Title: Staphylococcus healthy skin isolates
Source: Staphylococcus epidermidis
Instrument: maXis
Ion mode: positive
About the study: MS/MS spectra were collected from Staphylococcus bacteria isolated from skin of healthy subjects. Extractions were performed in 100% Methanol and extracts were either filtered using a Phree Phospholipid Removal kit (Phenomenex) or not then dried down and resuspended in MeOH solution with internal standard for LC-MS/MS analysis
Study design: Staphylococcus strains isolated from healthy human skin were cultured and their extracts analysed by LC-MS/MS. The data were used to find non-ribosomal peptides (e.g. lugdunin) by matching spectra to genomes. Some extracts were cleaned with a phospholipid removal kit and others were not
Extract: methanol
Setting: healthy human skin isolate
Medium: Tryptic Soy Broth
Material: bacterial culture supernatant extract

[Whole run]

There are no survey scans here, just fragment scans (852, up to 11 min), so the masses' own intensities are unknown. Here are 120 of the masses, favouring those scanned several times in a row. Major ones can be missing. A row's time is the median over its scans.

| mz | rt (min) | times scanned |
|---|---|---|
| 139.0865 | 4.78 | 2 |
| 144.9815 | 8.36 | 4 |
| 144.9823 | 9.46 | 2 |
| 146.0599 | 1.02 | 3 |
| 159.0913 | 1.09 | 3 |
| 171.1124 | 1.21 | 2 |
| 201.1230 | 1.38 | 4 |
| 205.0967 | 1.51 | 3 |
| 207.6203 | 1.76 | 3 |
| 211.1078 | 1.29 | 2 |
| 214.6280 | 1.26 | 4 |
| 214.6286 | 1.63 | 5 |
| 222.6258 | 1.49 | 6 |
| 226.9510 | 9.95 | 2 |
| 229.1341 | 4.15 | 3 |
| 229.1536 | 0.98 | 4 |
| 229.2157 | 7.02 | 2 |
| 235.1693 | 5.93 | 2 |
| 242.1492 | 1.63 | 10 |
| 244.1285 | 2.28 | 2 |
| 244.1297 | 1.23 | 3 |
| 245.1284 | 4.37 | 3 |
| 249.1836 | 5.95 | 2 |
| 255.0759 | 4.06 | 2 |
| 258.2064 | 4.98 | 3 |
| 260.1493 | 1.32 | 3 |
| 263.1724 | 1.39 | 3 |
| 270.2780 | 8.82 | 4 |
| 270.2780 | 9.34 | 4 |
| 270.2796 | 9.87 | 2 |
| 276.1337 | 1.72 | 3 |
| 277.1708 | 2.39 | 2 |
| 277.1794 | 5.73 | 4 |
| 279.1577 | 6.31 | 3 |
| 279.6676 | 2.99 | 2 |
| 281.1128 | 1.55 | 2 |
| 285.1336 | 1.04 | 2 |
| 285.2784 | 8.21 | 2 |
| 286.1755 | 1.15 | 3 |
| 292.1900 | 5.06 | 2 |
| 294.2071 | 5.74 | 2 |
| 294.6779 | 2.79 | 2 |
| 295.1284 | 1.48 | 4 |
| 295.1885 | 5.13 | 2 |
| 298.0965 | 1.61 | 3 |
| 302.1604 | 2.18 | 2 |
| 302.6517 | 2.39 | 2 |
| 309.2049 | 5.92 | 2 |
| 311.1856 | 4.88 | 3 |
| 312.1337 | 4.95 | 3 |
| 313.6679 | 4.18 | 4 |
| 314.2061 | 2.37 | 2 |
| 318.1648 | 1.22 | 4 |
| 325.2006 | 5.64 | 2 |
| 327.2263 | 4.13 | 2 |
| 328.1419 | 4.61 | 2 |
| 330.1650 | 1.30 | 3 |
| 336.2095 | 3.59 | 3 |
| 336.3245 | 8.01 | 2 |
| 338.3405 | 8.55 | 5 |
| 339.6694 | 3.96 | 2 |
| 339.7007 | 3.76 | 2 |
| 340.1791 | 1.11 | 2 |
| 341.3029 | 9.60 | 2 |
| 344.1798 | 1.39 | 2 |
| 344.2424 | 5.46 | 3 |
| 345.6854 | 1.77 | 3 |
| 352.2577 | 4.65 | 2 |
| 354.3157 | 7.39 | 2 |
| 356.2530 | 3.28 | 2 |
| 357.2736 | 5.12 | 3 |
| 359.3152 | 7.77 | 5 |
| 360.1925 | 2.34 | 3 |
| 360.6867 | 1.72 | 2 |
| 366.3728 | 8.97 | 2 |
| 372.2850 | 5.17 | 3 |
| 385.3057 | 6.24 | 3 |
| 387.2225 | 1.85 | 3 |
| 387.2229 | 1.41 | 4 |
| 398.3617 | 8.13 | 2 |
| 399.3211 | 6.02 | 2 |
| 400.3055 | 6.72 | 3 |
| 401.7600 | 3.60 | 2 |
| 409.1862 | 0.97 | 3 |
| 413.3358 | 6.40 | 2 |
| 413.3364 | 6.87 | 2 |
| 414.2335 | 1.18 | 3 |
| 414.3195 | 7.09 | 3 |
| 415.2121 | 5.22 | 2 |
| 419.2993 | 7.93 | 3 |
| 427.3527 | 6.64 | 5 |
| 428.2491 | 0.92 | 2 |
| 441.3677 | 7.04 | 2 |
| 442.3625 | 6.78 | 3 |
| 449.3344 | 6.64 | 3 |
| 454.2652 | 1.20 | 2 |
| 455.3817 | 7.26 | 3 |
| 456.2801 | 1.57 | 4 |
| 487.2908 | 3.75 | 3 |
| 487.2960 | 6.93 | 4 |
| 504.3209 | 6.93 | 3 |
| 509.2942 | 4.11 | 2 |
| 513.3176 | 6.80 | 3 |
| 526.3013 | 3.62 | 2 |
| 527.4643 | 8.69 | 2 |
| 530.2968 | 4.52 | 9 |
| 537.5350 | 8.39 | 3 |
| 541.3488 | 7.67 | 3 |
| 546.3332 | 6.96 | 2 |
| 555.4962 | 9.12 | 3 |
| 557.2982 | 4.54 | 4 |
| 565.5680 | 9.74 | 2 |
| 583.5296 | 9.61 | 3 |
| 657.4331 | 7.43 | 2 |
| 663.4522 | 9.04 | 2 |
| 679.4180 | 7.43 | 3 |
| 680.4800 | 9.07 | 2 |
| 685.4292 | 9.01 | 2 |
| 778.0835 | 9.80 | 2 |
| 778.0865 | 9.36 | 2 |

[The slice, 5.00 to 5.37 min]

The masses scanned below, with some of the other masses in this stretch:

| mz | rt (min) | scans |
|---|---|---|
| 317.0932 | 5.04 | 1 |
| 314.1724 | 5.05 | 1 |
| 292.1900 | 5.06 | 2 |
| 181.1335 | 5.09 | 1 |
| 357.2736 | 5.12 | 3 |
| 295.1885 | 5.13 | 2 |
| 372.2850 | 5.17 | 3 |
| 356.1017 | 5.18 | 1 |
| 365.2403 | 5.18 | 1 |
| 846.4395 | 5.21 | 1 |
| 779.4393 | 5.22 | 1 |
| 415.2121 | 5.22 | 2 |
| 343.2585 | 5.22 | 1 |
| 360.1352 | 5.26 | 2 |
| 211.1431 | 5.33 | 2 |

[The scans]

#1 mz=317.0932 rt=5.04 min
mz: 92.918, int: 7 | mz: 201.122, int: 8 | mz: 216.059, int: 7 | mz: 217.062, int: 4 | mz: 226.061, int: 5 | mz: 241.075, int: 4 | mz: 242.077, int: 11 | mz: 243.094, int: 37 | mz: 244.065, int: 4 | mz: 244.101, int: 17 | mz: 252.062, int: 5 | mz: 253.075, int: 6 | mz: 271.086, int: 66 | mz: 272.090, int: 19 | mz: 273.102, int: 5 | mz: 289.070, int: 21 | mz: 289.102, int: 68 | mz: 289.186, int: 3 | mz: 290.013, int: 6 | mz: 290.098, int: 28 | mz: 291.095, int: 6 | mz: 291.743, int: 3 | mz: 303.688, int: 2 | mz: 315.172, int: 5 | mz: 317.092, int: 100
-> Likely formula C19H12N2O3 ([M+H]+, ion C19H13N2O3+). A better scan would help confirm this. Confidence 0.89.
Ranked candidates for C19H12N2O3 [M+H]+:
- 1-benzoyl-9H-pyrido[3,4-b]indole-3-carboxylic acid, O=C(O)c1cc2c([nH]c3ccccc32)c(C(=O)c2ccccc2)n1 15%
- something else 85%
Assigned peaks:
- m/z 217.062 C11H9N2O3+
- m/z 241.075 C17H9N2+ (loss of C2H4O3)
- m/z 243.094 C17H11N2+ (loss of C2H2O3)
- m/z 271.086 C18H11N2O+ (loss of CH2O2)
- m/z 273.102 C18H13N2O+ (loss of CO2)
- m/z 317.092 C19H13N2O3+ precursor

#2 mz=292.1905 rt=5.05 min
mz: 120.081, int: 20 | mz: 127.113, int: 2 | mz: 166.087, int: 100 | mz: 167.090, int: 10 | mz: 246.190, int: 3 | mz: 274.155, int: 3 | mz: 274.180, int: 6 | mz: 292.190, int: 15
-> Tentatively Phe-C8:0, CCCCCCCC(=O)NC(Cc1ccccc1)C(=O)O (C17H25NO3, [M+H]+). Confidence 0.54. Class: Carboxylic acids and derivatives.
Ranked candidates for C17H25NO3 [M+H]+:
- Phe-C8:0, CCCCCCCC(=O)NC(Cc1ccccc1)C(=O)O 54%
- something else 46%
Assigned peaks:
- m/z 120.081 C8H10N+
- m/z 166.087 C9H12NO2+
- m/z 274.180 C17H24NO2+ (loss of H2O)
- m/z 292.190 C17H26NO3+ precursor

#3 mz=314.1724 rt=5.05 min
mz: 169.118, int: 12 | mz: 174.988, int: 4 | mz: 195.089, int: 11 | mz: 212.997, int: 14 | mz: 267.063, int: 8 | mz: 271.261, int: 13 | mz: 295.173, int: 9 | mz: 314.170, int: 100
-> Elutes with scan 2, and together they fit one molecule, C17H25NO3, as [M+H]+ there and [M+Na]+ here. The ion is then C17H25NNaO3+.

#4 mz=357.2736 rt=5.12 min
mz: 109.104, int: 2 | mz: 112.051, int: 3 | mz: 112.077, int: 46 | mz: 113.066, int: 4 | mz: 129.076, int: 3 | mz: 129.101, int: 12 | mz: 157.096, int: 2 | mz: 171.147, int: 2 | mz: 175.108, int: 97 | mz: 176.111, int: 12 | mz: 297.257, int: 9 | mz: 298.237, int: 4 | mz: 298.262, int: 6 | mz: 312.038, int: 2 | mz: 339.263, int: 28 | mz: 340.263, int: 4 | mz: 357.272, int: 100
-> Likely formula C19H36N2O4 ([M+H]+, ion C19H37N2O4+). Confidence 0.95. Class: Carboxylic acids and derivatives.
Ranked candidates for C19H36N2O4 [M+H]+:
- CCCCCCCCCCCC(=O)NC(CCCNC(C)=O)C(=O)O (in silico) 9%
- CCCCCCCCCCCC(=O)NCCCC(NC(C)=O)C(=O)O (in silico) 9%
- something else 82%
Assigned peaks:
- m/z 129.101 C6H13N2O+
- m/z 175.108 C7H15N2O3+
- m/z 339.263 C19H35N2O3+ (loss of H2O)
- m/z 357.272 C19H37N2O4+ precursor

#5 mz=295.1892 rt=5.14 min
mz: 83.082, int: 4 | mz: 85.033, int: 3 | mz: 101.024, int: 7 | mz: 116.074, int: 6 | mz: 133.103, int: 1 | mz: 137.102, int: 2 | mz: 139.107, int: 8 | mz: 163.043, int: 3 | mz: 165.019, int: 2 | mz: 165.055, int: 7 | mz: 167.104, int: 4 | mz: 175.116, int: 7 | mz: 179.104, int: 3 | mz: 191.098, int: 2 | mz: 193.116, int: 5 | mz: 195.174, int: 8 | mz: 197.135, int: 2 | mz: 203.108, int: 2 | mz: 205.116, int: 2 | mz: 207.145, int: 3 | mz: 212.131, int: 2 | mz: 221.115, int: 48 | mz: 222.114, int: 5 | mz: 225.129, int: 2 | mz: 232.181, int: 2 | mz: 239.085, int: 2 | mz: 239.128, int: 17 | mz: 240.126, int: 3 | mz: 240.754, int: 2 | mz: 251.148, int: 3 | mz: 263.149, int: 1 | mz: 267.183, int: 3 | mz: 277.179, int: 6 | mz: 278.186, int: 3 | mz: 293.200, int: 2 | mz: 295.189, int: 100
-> Likely formula C17H26O4 ([M+H]+, ion C17H27O4+). A better scan would help confirm this. Confidence 0.70.
Assigned peaks:
- m/z 101.024 C4H5O3+
- m/z 165.055 C9H9O3+
- m/z 179.104 C11H15O2+
- m/z 195.174 C13H23O+
- m/z 197.135 C15H17+
- m/z 221.115 C13H17O3+ (loss of C4H10O)
- m/z 239.128 C13H19O4+ (loss of C4H8)
- m/z 277.179 C17H25O3+ (loss of H2O)
- m/z 295.189 C17H27O4+ precursor

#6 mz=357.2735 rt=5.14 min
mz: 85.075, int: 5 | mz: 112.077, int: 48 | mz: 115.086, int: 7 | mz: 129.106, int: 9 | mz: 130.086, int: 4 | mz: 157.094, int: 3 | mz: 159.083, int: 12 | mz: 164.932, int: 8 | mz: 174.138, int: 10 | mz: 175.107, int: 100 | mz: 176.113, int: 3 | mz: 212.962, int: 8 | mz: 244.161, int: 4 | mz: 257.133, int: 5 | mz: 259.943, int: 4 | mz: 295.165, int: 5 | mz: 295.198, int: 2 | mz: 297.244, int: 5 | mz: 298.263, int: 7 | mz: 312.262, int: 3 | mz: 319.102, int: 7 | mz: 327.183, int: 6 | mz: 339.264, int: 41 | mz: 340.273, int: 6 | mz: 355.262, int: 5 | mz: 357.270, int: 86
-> Likely formula C19H36N2O4 ([M+H]+, ion C19H37N2O4+). Confidence 0.93. Class: Carboxylic acids and derivatives.
Ranked candidates for C19H36N2O4 [M+H]+:
- CCCCCCCCCCCC(=O)NC(CCCNC(C)=O)C(=O)O (in silico) 9%
- CCCCCCCCCCCC(=O)NCCCC(NC(C)=O)C(=O)O (in silico) 9%
- something else 82%
Assigned peaks:
- m/z 85.075 C4H9N2+
- m/z 112.077 C6H10NO+
- m/z 115.086 C5H11N2O+
- m/z 130.086 C6H12NO2+
- m/z 175.107 C7H15N2O3+
- m/z 297.244 C18H33O3+ (loss of CH4N2O)
- m/z 339.264 C19H35N2O3+ (loss of H2O)

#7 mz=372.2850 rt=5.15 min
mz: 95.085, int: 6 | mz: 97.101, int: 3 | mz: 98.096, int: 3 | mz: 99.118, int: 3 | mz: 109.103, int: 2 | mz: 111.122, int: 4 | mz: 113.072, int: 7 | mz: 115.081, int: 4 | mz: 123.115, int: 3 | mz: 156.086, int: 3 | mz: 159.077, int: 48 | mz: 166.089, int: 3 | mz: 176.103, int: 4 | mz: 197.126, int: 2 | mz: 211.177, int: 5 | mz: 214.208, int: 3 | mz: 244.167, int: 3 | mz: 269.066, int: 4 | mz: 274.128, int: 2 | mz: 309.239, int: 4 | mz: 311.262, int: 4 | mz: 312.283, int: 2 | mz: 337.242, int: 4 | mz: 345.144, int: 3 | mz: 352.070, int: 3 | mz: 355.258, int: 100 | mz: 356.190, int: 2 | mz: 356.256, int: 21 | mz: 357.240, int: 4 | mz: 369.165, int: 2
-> Likely formula C19H37N3O4 ([M+H]+, ion C19H38N3O4+). Confidence 0.95. Class: Carboxylic acids and derivatives.
Assigned peaks:
- m/z 95.085 C7H11+
- m/z 113.072 C5H9N2O+
- m/z 159.077 C6H11N2O3+
- m/z 176.103 C6H14N3O3+
- m/z 355.258 C19H35N2O4+ (loss of NH3)
- m/z 356.256 C18H34N3O4+ (loss of CH4)

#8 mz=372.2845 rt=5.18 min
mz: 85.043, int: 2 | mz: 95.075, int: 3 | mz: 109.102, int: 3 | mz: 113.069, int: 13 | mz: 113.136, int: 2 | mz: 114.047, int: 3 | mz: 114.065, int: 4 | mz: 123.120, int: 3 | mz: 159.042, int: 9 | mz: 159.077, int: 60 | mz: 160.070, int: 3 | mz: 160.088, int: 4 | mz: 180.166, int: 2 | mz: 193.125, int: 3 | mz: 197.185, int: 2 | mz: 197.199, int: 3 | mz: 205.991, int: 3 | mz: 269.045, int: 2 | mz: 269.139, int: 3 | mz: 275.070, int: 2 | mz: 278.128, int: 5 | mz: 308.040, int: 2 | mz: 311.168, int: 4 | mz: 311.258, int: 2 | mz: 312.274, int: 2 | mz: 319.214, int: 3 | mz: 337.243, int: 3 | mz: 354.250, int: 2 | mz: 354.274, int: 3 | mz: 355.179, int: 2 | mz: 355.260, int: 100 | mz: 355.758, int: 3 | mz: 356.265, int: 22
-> Likely formula C19H37N3O4 ([M+H]+, ion C19H38N3O4+). Confidence 0.94. Class: Carboxylic acids and derivatives.
Assigned peaks:
- m/z 113.069 C5H9N2O+
- m/z 159.077 C6H11N2O3+
- m/z 355.260 C19H35N2O4+ (loss of NH3)

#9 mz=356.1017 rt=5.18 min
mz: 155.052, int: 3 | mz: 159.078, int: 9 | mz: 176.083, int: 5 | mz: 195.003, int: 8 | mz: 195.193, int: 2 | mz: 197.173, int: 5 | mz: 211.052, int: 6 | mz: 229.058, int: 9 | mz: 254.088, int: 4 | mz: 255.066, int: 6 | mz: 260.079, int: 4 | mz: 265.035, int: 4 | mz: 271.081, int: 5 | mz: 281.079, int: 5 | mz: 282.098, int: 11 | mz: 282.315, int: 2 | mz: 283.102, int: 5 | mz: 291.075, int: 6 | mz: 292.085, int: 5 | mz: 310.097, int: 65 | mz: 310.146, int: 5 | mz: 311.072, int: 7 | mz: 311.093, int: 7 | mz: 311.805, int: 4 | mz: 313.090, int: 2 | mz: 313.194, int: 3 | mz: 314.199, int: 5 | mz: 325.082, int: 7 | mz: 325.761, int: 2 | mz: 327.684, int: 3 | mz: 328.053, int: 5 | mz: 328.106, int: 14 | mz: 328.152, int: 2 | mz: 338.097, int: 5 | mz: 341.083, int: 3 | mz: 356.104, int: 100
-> Likely formula C21H13N3O3 ([M+H]+, ion C21H14N3O3+). Confidence 0.80.
Assigned peaks:
- m/z 229.058 C12H9N2O3+
- m/z 260.079 C16H10N3O+ (loss of C5H4O2)
- m/z 291.075 C17H11N2O3+ (loss of C4H3N)
- m/z 310.097 C20H12N3O+ (loss of CH2O2)
- m/z 328.106 C20H14N3O2+ (loss of CO)
- m/z 356.104 C21H14N3O3+ precursor

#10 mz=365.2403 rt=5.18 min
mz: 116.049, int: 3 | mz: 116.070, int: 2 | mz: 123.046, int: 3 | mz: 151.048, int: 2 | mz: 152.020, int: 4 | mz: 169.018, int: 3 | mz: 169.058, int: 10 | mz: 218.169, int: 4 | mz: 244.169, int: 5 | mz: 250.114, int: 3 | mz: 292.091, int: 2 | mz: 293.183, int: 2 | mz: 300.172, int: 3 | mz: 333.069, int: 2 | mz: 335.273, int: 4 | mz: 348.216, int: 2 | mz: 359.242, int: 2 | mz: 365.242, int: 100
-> Likely formula C18H34N2O4 ([M+Na]+, ion C18H34N2NaO4+). Confidence 0.76. Class: Carboxylic acids and derivatives. This ion alone may not settle the call.
Assigned peaks:
- m/z 116.049 C8H6N+
- m/z 116.070 C5H10NO2+
- m/z 169.058 C5H10N2NaO3+
- m/z 348.216 C18H31NNaO4+ (loss of NH3)
- m/z 365.242 C18H34N2NaO4+ precursor

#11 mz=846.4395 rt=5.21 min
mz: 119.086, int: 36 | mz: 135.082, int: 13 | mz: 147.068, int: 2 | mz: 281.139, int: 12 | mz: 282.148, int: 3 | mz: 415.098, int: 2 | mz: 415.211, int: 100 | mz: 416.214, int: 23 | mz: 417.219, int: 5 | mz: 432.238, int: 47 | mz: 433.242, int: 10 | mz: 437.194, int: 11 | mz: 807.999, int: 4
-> Tentative composition C48H64NO12+. This ion alone may not settle the call. Confidence 0.69.
Assigned peaks:
- m/z 119.086 C9H11+
- m/z 281.139 C15H21O5+
- m/z 415.211 C24H31O6+

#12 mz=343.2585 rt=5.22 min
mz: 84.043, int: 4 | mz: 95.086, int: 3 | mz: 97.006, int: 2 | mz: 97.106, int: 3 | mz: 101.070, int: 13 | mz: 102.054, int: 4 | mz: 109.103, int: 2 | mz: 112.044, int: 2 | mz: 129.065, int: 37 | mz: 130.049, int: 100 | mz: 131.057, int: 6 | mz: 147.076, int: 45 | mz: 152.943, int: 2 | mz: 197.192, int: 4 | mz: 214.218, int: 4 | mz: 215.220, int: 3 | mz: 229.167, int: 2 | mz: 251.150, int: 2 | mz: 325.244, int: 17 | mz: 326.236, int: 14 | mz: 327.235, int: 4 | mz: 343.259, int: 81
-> Elutes with scan 10, and the two masses fit one molecule, C18H34N2O4, as [M+Na]+ there and [M+H]+ here. So this ion is probably C18H35N2O4+.
Assigned peaks:
- m/z 101.070 C4H9N2O+
- m/z 129.065 C5H9N2O2+
- m/z 130.049 C5H8NO3+
- m/z 147.076 C5H11N2O3+
- m/z 214.218 C13H28NO+
- m/z 326.236 C18H32NO4+ (loss of NH3)
- m/z 343.259 C18H35N2O4+ precursor

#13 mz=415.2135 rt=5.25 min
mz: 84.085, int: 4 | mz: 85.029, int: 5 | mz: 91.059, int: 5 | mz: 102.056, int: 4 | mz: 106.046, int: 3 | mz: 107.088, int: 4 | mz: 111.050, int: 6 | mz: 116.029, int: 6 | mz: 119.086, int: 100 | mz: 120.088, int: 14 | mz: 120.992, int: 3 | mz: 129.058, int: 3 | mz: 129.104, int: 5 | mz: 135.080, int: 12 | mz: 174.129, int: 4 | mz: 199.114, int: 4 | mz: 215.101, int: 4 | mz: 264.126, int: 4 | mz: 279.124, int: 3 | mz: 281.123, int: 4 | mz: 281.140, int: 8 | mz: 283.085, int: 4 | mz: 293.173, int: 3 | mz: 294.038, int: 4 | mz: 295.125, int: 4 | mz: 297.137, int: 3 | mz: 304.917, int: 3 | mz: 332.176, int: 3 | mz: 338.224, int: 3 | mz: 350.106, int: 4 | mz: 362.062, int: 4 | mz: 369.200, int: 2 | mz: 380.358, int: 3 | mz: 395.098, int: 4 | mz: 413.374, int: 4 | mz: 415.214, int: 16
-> Likely formula C24H30O6 ([M+H]+, ion C24H31O6+). A better scan would help confirm this. Confidence 0.74.
Assigned peaks:
- m/z 85.029 C4H5O2+
- m/z 119.086 C9H11+
- m/z 135.080 C9H11O+
- m/z 281.140 C15H21O5+
- m/z 415.214 C24H31O6+ precursor

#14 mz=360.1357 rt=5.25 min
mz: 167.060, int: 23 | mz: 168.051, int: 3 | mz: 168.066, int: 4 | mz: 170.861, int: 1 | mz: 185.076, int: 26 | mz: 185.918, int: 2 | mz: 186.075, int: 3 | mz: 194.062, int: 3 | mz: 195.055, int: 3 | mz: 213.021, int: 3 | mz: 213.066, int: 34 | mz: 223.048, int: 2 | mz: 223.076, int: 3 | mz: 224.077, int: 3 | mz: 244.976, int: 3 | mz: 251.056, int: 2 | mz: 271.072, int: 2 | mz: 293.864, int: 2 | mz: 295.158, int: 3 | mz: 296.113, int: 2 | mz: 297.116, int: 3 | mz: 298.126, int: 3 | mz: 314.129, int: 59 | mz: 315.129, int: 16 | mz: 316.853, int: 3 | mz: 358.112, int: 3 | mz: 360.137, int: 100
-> [M+H]+ of C21H17N3O3, probably O=C(NC(Cc1ccccc1)C(=O)O)c1nccc2c1[nH]c1ccccc12. Confidence 0.71. Class: Carboxylic acids and derivatives.
Ranked candidates for C21H17N3O3 [M+H]+:
- O=C(NC(Cc1ccccc1)C(=O)O)c1nccc2c1[nH]c1ccccc12 71%
- something else 29%
Assigned peaks:
- m/z 167.060 C11H7N2+ (piece *c1nccc2c1[nH]c1ccccc12)
- m/z 168.066 C8H10NO3+
- m/z 194.062 C13H8NO+
- m/z 195.055 C12H7N2O+ (piece *C(=O)c1nccc2c1[nH]c1ccccc12)
- m/z 213.066 C12H9N2O2+
- m/z 223.076 C15H11O2+
- m/z 314.129 C20H16N3O+ (loss of CH2O2)
- m/z 360.137 C21H18N3O3+ precursor

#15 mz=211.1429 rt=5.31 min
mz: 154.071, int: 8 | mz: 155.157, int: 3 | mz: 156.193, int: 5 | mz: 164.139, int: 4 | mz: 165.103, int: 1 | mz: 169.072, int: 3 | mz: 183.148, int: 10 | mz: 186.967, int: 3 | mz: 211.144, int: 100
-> [M+H]+ of C11H18N2O2; a weak lead is Cyclo(proline-leucine), CC(C)CC1NC(=O)C2CCCN2C1=O or something close to it.

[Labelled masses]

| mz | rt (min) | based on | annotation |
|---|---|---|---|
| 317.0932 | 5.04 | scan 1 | probably C19H12N2O3 [M+H]+ |
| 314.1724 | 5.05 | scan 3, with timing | probably [M+Na]+ of the molecule that gives 292.1900 (tentatively Phe-C8:0) |
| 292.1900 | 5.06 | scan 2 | tentatively Phe-C8:0, C17H25NO3 [M+H]+ |
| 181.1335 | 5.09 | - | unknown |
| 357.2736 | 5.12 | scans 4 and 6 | probably C19H36N2O4 [M+H]+ |
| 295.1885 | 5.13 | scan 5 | probably C17H26O4 [M+H]+ |
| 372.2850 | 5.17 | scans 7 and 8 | probably C19H37N3O4 [M+H]+ |
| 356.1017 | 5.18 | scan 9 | probably C21H13N3O3 [M+H]+ |
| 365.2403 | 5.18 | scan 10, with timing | probably [M+Na]+ of the molecule that gives 343.2585 (C18H34N2O4) |
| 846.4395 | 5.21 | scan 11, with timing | probably [2M+NH4]+ of the molecule that gives 415.2121 (C24H30O6) |
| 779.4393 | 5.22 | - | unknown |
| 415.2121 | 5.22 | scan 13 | probably C24H30O6 [M+H]+ |
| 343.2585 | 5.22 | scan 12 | probably C18H34N2O4 [M+H]+ |
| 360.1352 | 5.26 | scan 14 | likely O=C(NC(Cc1ccccc1)C(=O)O)c1nccc2c1[nH]c1ccccc12, C21H17N3O3 [M+H]+ |
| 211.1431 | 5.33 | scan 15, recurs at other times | tentatively Cyclo(proline-leucine) or an isomer, C11H18N2O2 [M+H]+ (perhaps background, or a peak's tail) |

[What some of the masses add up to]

- At 5.06 min, 2 masses probably come from one molecule, tentatively Phe-C8:0 (C17H25NO3): 292.1900 [M+H]+ and 314.1724 [M+Na]+.
- At 5.22 min, 2 masses probably come from one molecule, C24H30O6: 415.2121 [M+H]+ and 846.4395 [2M+NH4]+.
- At 5.22 min, 2 masses probably come from one molecule, C18H34N2O4: 343.2585 [M+H]+ and 365.2403 [M+Na]+.